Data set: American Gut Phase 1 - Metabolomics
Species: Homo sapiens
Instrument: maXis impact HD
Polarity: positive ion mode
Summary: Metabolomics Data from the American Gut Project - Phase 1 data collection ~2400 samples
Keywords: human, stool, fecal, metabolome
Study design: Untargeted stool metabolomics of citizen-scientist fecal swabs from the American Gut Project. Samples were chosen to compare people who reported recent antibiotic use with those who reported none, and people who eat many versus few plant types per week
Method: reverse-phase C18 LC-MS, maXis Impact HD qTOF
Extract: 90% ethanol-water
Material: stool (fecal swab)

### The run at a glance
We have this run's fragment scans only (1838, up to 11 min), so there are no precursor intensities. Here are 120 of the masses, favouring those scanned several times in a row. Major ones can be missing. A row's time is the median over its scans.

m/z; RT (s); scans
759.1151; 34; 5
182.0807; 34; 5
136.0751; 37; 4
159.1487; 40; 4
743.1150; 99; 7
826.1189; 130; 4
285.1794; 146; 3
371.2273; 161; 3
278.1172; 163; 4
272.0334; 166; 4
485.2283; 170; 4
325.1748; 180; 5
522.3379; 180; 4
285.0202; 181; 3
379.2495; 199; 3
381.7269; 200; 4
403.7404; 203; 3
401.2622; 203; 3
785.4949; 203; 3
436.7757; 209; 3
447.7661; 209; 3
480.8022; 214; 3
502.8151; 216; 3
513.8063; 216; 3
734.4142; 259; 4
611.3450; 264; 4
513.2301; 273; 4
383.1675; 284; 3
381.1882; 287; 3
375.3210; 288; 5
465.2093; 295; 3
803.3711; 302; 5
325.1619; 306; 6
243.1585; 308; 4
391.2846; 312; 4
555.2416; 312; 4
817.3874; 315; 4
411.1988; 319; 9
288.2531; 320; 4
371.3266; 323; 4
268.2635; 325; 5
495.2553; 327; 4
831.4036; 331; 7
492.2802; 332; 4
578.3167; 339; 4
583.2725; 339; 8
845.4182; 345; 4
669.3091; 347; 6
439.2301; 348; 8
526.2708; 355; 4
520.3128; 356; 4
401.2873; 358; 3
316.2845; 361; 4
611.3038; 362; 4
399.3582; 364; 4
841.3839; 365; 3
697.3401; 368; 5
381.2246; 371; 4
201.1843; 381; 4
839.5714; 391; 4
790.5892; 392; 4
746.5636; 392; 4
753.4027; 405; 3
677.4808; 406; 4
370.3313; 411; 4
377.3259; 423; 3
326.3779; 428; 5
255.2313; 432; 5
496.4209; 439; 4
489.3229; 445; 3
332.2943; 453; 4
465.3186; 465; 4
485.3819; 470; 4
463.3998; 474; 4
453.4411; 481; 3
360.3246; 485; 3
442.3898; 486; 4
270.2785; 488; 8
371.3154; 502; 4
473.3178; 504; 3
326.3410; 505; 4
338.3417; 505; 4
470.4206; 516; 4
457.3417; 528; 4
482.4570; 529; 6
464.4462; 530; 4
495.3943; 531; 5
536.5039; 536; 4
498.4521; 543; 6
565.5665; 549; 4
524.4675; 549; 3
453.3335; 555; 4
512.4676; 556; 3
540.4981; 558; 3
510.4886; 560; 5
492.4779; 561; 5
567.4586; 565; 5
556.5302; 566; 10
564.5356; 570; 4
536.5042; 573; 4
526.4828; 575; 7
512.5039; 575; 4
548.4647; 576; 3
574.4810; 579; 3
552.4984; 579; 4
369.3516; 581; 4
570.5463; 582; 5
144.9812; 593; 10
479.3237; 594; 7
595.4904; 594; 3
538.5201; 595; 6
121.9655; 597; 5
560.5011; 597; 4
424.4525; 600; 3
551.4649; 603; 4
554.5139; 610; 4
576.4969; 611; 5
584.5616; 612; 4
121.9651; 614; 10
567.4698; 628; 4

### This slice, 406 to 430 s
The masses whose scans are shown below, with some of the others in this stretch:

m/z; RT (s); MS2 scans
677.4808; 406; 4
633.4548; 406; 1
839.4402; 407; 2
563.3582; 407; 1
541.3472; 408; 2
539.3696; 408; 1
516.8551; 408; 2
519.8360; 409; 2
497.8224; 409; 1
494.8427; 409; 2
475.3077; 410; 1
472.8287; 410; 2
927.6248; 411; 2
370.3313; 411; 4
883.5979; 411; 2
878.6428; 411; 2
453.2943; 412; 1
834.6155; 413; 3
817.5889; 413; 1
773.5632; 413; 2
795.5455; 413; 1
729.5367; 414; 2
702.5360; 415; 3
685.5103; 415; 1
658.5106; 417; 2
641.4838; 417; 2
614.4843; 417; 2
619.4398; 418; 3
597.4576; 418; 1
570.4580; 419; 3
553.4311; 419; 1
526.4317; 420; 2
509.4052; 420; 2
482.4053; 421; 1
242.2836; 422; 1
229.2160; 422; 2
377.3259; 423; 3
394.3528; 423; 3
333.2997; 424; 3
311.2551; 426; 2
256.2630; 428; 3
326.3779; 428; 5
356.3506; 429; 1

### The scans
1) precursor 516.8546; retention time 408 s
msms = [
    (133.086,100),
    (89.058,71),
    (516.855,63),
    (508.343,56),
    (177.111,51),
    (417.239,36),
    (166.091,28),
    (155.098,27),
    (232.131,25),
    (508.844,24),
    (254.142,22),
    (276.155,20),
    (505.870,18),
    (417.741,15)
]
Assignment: Small ions: 133.086 C6H13O3+. Often a marker: 133.086 (polyethylene glycol unit); isomers are possible.

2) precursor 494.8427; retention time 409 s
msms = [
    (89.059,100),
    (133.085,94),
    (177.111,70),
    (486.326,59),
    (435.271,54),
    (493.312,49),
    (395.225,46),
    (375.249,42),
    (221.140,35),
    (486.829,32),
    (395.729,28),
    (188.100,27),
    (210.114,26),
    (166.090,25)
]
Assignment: Small ions: 89.059 C4H9O2+. Often a marker: 89.059 (polyethylene glycol unit); isomers are possible.

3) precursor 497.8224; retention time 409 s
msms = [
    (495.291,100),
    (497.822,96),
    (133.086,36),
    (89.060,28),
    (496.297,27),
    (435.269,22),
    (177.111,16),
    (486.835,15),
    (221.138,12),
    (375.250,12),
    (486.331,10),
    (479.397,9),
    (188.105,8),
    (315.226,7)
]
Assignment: Small ions: 133.086 C6H13O3+, 89.060 C4H9O2+. Often a marker: 133.086 (polyethylene glycol unit), 89.060 (polyethylene glycol unit); isomers are possible.

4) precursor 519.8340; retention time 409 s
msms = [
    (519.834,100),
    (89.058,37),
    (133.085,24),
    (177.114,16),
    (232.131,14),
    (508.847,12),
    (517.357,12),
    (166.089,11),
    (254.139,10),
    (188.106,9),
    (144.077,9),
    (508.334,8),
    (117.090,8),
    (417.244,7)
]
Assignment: Small ions: 117.090 C6H13O2+, 89.058 C4H9O2+. Often a marker: 89.058 (polyethylene glycol unit); isomers are possible.

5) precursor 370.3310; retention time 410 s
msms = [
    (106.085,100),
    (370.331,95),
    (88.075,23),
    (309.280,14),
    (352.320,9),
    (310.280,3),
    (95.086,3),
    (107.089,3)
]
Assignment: Tentative composition C22H44NO3+. The call may need more than this one scan. (p = 0.59)

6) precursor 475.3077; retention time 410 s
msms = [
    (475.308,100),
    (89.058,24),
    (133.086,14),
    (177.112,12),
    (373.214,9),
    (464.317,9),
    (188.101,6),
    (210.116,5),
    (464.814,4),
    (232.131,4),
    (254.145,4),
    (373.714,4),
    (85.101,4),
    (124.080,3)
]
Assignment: Small ions: 133.086 C6H13O3+, 89.058 C4H9O2+, 85.101 C6H13+. Often a marker: 133.086 (polyethylene glycol unit), 89.058 (polyethylene glycol unit); isomers are possible.

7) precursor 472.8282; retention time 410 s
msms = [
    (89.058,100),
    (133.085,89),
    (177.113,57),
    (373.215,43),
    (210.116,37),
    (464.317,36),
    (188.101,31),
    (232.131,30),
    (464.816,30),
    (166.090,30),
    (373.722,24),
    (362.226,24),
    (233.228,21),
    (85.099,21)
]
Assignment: Small ions: 89.058 C4H9O2+. Often a marker: 89.058 (polyethylene glycol unit); isomers are possible.

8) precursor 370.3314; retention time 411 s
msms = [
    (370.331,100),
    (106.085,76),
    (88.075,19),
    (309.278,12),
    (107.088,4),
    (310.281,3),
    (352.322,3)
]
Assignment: Fragment formulas: 106.085 C4H12NO2+, 88.075 C4H10NO+. Tentative: FA 18:1 amide of diethanolamine (C22H43NO3, [M+H]+). Belongs to N-acyl amide.

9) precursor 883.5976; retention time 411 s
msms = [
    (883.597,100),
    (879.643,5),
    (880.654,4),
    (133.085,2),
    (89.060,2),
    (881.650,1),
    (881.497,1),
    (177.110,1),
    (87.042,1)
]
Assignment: Tentative composition C43H88NaO16+. This ion alone may not settle the call.

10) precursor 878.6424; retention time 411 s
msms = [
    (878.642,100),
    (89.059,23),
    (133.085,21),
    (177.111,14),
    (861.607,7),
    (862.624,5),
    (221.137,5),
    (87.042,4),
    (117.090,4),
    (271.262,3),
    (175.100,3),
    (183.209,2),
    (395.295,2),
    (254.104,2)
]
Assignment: Fragment formulas: 177.111 C8H17O4+, 133.085 C6H13O3+, 89.059 C4H9O2+. Tentative composition C43H92NO16+. (p = 0.71).
Possible structures for C43H88O16 [M+NH4]+ (probability): CCCCCCCCCCCCCOCCOCCOCCOCCOCCOCCOCCOCCOCCOCCOCCOCCOCCOCCOCCO (36%); CC(C)CCCCCCCCCCOCCOCCOCCOCCOCCOCCOCCOCCOCCOCCOCCOCCOCCOCCOCCO (7%); none of these (57%)

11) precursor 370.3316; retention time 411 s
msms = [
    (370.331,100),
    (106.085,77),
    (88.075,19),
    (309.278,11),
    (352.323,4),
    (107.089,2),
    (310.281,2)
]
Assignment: Fragments: 106.085 C4H12NO2+, 88.075 C4H10NO+. [M+H]+ of C22H43NO3. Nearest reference: FA 18:1 amide of diethanolamine; the fit is partial. Double-bond position and branching are not determined.

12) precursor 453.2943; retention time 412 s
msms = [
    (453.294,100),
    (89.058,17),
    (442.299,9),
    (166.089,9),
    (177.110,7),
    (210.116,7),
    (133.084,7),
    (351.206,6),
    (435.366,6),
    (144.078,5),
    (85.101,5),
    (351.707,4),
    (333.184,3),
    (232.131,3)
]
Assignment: Small ions: 85.101 C6H13+.

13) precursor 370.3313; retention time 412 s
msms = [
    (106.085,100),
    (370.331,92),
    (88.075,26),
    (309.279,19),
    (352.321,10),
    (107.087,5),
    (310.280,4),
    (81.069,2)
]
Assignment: Assigned product ions: 352.321 C22H42NO2+, 106.085 C4H12NO2+, 88.075 C4H10NO+. Tentative: FA 18:1 amide of diethanolamine (C22H43NO3, [M+H]+).

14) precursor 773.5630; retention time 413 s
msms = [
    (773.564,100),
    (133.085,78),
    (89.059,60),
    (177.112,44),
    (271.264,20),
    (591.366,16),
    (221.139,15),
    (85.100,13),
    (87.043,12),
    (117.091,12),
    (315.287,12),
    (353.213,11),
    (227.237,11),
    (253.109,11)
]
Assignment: Small ions: 117.091 C6H13O2+, 89.059 C4H9O2+, 87.043 C4H7O2+. Often a marker: 89.059 (polyethylene glycol unit); isomers are possible.

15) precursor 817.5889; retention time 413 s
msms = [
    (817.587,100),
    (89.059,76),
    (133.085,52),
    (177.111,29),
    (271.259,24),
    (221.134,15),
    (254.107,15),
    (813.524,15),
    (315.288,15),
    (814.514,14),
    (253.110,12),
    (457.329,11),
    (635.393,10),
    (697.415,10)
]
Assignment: Assigned product ions: 315.288 C19H39O3+, 177.111 C8H17O4+, 133.085 C6H13O3+, 89.059 C4H9O2+. Tentative composition C41H85O15+. (p = 0.65).
Possible structures for C41H84O15 [M+H]+ (probability): CCCCCCCCCCCCCOCCOCCOCCOCCOCCOCCOCCOCCOCCOCCOCCOCCOCCOCCO (43%); none of these (57%)

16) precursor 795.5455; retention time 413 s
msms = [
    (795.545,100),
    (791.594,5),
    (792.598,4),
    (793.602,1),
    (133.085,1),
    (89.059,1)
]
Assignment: Small ions: 133.085 C6H13O3+, 89.059 C4H9O2+.

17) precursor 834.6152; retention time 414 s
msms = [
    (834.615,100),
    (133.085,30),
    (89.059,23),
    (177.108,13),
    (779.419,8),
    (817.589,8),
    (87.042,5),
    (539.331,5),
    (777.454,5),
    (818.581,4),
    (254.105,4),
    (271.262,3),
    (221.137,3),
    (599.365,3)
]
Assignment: Mass differences fit NH3 to 817.589. Ion C41H88NO15+, likely [M+NH4]+ of C41H84O15; structure open. This scan alone may not settle the call. (p = 0.70).
Possible structures for C41H84O15 [M+NH4]+ (probability): CCCCCCCCCCCCCOCCOCCOCCOCCOCCOCCOCCOCCOCCOCCOCCOCCOCCOCCO (30%); none of these (70%)

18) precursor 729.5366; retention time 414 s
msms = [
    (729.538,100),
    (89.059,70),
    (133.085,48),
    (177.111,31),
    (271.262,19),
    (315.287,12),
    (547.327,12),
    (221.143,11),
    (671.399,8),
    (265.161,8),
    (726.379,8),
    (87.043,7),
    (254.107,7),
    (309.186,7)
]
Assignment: Small ions: 133.085 C6H13O3+, 89.059 C4H9O2+, 87.043 C4H7O2+. Often a marker: 133.085 (polyethylene glycol unit), 89.059 (polyethylene glycol unit); isomers are possible.

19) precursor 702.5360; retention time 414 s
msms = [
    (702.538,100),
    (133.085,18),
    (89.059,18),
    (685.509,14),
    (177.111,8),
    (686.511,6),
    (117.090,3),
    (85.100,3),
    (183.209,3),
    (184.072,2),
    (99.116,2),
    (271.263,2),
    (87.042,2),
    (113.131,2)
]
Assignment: Mass differences fit NH3 to 685.509. Small ions: 113.131 C8H17+, 99.116 C7H15+, 89.059 C4H9O2+, 85.100 C6H13+. Often a marker: 89.059 (polyethylene glycol unit); isomers are possible.

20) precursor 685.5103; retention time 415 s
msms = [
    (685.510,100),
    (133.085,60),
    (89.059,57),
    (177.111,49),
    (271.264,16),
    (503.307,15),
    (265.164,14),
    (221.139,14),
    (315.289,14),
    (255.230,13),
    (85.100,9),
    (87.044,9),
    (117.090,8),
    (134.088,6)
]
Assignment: Peaks explained: 265.164 C12H25O6+, 177.111 C8H17O4+, 133.085 C6H13O3+, 89.059 C4H9O2+. Tentatively CCCCCCCCCCCCCOCCOCCOCCOCCOCCOCCOCCOCCOCCOCCOCCO or a related isomer (C35H72O12, [M+H]+). (p = 0.51). Likely class: Organooxygen compounds.
Possible structures for C35H72O12 [M+H]+ (probability): CCCCCCCCCCCCCOCCOCCOCCOCCOCCOCCOCCOCCOCCOCCOCCO (37%); CC(C)CCCCCCCCCCOCCOCCOCCOCCOCCOCCOCCOCCOCCOCCOCCO (4%); none of these (59%)

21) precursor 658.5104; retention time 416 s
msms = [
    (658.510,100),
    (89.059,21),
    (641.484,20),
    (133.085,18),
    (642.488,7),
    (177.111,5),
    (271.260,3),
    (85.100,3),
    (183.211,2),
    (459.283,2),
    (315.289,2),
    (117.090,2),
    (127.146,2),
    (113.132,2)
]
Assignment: Mass differences fit NH3 to 641.484. Assigned product ions: 177.111 C8H17O4+, 133.085 C6H13O3+, 89.059 C4H9O2+. Tentatively C13-Alcohol-10-ethoxylate, CCCCCCCCCCCCCOCCOCCOCCOCCOCCOCCOCCOCCOCCOCCO or a related isomer (C33H68O11, [M+NH4]+). (p = 0.52).
Possible structures for C33H68O11 [M+NH4]+ (probability): C13-Alcohol-10-ethoxylate, CCCCCCCCCCCCCOCCOCCOCCOCCOCCOCCOCCOCCOCCOCCO (40%); CC(C)CCCCCCCCCCOCCOCCOCCOCCOCCOCCOCCOCCOCCOCCO (7%); none of these (53%)

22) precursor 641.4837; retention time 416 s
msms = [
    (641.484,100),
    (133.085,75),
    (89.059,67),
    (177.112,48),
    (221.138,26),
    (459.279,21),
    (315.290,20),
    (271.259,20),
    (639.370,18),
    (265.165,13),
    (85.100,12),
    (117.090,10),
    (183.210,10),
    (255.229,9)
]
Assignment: Comes out with scan 21, and together they fit one molecule, C33H68O11, as [M+NH4]+ there and [M+H]+ here. From this scan alone: Small ions: 133.085 C6H13O3+, 89.059 C4H9O2+, 85.100 C6H13+. Often a marker: 133.085 (polyethylene glycol unit), 89.059 (polyethylene glycol unit); isomers are possible.

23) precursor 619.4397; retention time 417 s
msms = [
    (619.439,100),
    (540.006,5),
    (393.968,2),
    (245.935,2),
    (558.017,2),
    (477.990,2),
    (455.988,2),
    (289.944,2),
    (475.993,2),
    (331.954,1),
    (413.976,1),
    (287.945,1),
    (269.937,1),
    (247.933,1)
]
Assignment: Tentative composition C31H64NaO10+. This ion alone may not settle the call.

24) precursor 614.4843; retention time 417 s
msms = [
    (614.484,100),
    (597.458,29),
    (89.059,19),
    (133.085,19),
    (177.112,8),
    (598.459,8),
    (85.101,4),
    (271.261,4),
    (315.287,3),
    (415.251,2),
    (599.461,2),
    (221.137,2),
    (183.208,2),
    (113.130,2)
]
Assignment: Mass differences fit NH3 to 597.458. Assigned ions: 177.112 C8H17O4+, 133.085 C6H13O3+, 89.059 C4H9O2+. Composition C31H68NO10+; not identified further. (p = 0.98) Likely class: Organooxygen compounds.

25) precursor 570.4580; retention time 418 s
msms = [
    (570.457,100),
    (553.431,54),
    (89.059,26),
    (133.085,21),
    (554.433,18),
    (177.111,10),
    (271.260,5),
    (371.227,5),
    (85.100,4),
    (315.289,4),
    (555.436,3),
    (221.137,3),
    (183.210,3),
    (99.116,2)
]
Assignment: Fragments: 553.431 C29H61O9+, 133.085 C6H13O3+, 89.059 C4H9O2+. Ion C29H64NO9+, likely [M+NH4]+ of C29H60O9; structure open. (p = 0.97). Likely class: Organooxygen compounds.
Possible structures for C29H60O9 [M+NH4]+ (probability): CCCCCCCCCCCCCOCCOCCOCCOCCOCCOCCOCCOCCO (33%); CC(C)CCCCCCCCCCOCCOCCOCCOCCOCCOCCOCCOCCO (7%); none of these (60%)

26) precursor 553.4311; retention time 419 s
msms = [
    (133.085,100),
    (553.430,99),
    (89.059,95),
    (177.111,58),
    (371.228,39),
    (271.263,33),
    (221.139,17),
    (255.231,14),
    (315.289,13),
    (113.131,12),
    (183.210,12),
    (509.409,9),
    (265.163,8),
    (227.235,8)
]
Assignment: Appears at about the same time as scan 25, and the two masses fit one molecule, C29H60O9, as [M+NH4]+ there and [M+H]+ here. The ion is then C29H61O9+.
Possible structures for C29H60O9 [M+H]+ (probability): CCCCCCCCCCCCCOCCOCCOCCOCCOCCOCCOCCOCCO (36%); CC(C)CCCCCCCCCCOCCOCCOCCOCCOCCOCCOCCOCCO (5%); none of these (59%)

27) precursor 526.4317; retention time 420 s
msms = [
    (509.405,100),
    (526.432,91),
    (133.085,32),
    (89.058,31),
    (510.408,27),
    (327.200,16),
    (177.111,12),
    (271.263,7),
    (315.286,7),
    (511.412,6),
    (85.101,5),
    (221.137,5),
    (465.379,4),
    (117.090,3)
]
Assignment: Ion C27H60NO8+, likely [M+NH4]+ of C27H56O8; structure open. (p = 0.92). Likely class: Organooxygen compounds.
Possible structures for C27H56O8 [M+NH4]+ (probability): CCCCCCCCCCCCCOCCOCCOCCOCCOCCOCCOCCO (23%); CC(C)CCCCCCCCCCOCCOCCOCCOCCOCCOCCOCCO (16%); none of these (61%)

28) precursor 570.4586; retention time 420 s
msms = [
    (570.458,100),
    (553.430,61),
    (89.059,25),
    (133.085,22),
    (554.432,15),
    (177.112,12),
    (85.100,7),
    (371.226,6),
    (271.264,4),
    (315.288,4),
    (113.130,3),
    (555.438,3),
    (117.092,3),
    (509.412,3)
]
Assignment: Fragment formulas: 553.430 C29H61O9+, 133.085 C6H13O3+, 89.059 C4H9O2+. Ion C29H64NO9+, likely [M+NH4]+ of C29H60O9; structure open. (p = 0.96). Likely class: Organooxygen compounds.
Possible structures for C29H60O9 [M+NH4]+ (probability): CCCCCCCCCCCCCOCCOCCOCCOCCOCCOCCOCCOCCO (33%); CC(C)CCCCCCCCCCOCCOCCOCCOCCOCCOCCOCCOCCO (7%); none of these (60%)

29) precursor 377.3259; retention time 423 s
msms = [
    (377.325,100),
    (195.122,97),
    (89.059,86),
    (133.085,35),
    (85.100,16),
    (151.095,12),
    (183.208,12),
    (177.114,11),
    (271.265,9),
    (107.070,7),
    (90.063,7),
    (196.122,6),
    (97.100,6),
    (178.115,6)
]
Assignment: Fragment formulas: 195.122 C8H19O5+, 183.208 C13H27+, 151.095 C6H15O4+, 107.070 C4H11O3+, 97.100 C7H13+, 85.100 C6H13+. Ion C21H45O5+, likely [M+H]+ of C21H44O5; structure open. (p = 0.97). Likely class: Organooxygen compounds.
Possible structures for C21H44O5 [M+H]+ (probability): 2-[2-[2-(2-tridecoxyethoxy)ethoxy]ethoxy]ethanol, CCCCCCCCCCCCCOCCOCCOCCOCCO (43%); 2-[2-[2-[2-(11-methyldodecoxy)ethoxy]ethoxy]ethoxy]ethanol, CC(C)CCCCCCCCCCOCCOCCOCCOCCO (5%); none of these (52%)

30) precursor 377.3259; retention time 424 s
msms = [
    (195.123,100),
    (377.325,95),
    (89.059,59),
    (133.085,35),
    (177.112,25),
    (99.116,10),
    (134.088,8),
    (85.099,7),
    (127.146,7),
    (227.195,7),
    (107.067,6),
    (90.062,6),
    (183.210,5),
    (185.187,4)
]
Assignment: Assigned ions: 195.123 C8H19O5+, 99.116 C7H15+. Ion C21H45O5+, likely [M+H]+ of C21H44O5; structure open. (p = 0.96). Likely class: Organooxygen compounds.
Possible structures for C21H44O5 [M+H]+ (probability): 2-[2-[2-(2-tridecoxyethoxy)ethoxy]ethoxy]ethanol, CCCCCCCCCCCCCOCCOCCOCCOCCO (43%); 2-[2-[2-[2-(11-methyldodecoxy)ethoxy]ethoxy]ethoxy]ethanol, CC(C)CCCCCCCCCCOCCOCCOCCOCCO (5%); none of these (52%)

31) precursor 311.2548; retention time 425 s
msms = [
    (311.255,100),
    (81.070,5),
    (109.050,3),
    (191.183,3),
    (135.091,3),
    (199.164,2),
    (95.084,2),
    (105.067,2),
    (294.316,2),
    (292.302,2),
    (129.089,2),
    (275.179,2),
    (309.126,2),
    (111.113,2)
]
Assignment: Composition C17H36NaO3+; not identified further. This ion alone may not settle the call.

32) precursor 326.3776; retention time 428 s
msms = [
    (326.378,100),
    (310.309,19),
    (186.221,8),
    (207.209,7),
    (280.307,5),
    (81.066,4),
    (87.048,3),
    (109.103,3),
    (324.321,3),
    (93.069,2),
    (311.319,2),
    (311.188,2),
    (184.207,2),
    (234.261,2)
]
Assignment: Tentative composition C22H48N+.

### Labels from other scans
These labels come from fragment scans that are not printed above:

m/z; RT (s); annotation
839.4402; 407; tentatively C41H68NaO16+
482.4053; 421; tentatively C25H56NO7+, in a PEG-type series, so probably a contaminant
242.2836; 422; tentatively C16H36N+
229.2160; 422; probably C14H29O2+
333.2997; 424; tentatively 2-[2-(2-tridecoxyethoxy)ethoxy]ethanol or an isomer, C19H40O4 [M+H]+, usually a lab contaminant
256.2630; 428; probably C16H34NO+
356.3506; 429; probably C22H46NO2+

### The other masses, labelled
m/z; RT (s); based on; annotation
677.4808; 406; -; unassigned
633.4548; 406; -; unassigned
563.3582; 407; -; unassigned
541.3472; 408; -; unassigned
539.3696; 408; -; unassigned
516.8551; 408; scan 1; unassigned
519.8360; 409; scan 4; unassigned
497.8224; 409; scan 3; unassigned
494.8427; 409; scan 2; unassigned
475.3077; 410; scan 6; unassigned
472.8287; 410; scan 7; unassigned
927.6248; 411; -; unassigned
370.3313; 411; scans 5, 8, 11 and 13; tentatively FA 18:1 amide of diethanolamine or an isomer, C22H43NO3 [M+H]+, usually a lab contaminant
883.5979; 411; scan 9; tentatively C43H88NaO16+
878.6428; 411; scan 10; tentatively C43H92NO16+
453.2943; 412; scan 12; unassigned
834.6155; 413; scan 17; probably C41H84O15 [M+NH4]+
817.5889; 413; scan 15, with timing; probably [M+H]+ of the molecule that gives 834.6155 (C41H84O15)
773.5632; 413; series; probably a PEG-type polymer or detergent, one of a series 44.026 Da apart in neutral mass
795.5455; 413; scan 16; unassigned
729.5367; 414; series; probably a PEG-type polymer or detergent, one of a series 44.026 Da apart in neutral mass
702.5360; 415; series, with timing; probably [M+NH4]+ of the molecule that gives 685.5103 (C35H72O12), usually a lab contaminant
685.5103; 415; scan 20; tentatively CCCCCCCCCCCCCOCCOCCOCCOCCOCCOCCOCCOCCOCCOCCOCCO or an isomer, C35H72O12 [M+H]+, usually a lab contaminant
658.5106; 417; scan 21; tentatively C13-Alcohol-10-ethoxylate or an isomer, C33H68O11 [M+NH4]+, usually a lab contaminant
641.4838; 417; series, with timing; probably [M+H]+ of the molecule that gives 658.5106 (tentatively C13-Alcohol-10-ethoxylate or an isomer), usually a lab contaminant
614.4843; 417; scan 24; C31H68NO10+, in a PEG-type series, so probably a contaminant
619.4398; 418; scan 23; tentatively C31H64NaO10+
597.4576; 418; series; probably a PEG-type polymer or detergent, one of a series 44.026 Da apart in neutral mass
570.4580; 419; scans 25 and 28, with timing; probably [M+NH4]+ of the molecule that gives 553.4311 (C29H60O9), in a PEG-type series, so probably a contaminant
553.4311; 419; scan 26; probably C29H60O9 [M+H]+, in a PEG-type series, so probably a contaminant
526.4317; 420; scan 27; probably C27H56O8 [M+NH4]+, in a PEG-type series, so probably a contaminant
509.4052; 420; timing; probably [M+H]+ of the molecule that gives 526.4317 (C27H56O8), in a PEG-type series, so probably a contaminant
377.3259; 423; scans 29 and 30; probably C21H44O5 [M+H]+
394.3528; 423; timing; probably [M+NH4]+ of the molecule that gives 377.3259 (C21H44O5)
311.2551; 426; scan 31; probably C17H36NaO3+
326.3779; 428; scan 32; tentatively C22H48N+

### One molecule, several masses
- At 413 s, 2 masses probably come from one molecule, C41H84O15: 834.6155 [M+NH4]+ and 817.5889 [M+H]+.
- At 415 s, 2 masses probably come from one molecule, tentatively CCCCCCCCCCCCCOCCOCCOCCOCCOCCOCCOCCOCCOCCOCCOCCO or an isomer (C35H72O12), usually a lab contaminant: 685.5103 [M+H]+ and 702.5360 [M+NH4]+.
- At 417 s, 2 masses probably come from one molecule, tentatively C13-Alcohol-10-ethoxylate or an isomer (C33H68O11), usually a lab contaminant: 658.5106 [M+NH4]+ and 641.4838 [M+H]+.
- At 419 s, 2 masses probably come from one molecule, C29H60O9, in a PEG-type series, so probably a contaminant: 553.4311 [M+H]+ and 570.4580 [M+NH4]+.
- At 420 s, 2 masses probably come from one molecule, C27H56O8, in a PEG-type series, so probably a contaminant: 526.4317 [M+NH4]+ and 509.4052 [M+H]+.
- At 423 s, 2 masses probably come from one molecule, C21H44O5: 377.3259 [M+H]+ and 394.3528 [M+NH4]+.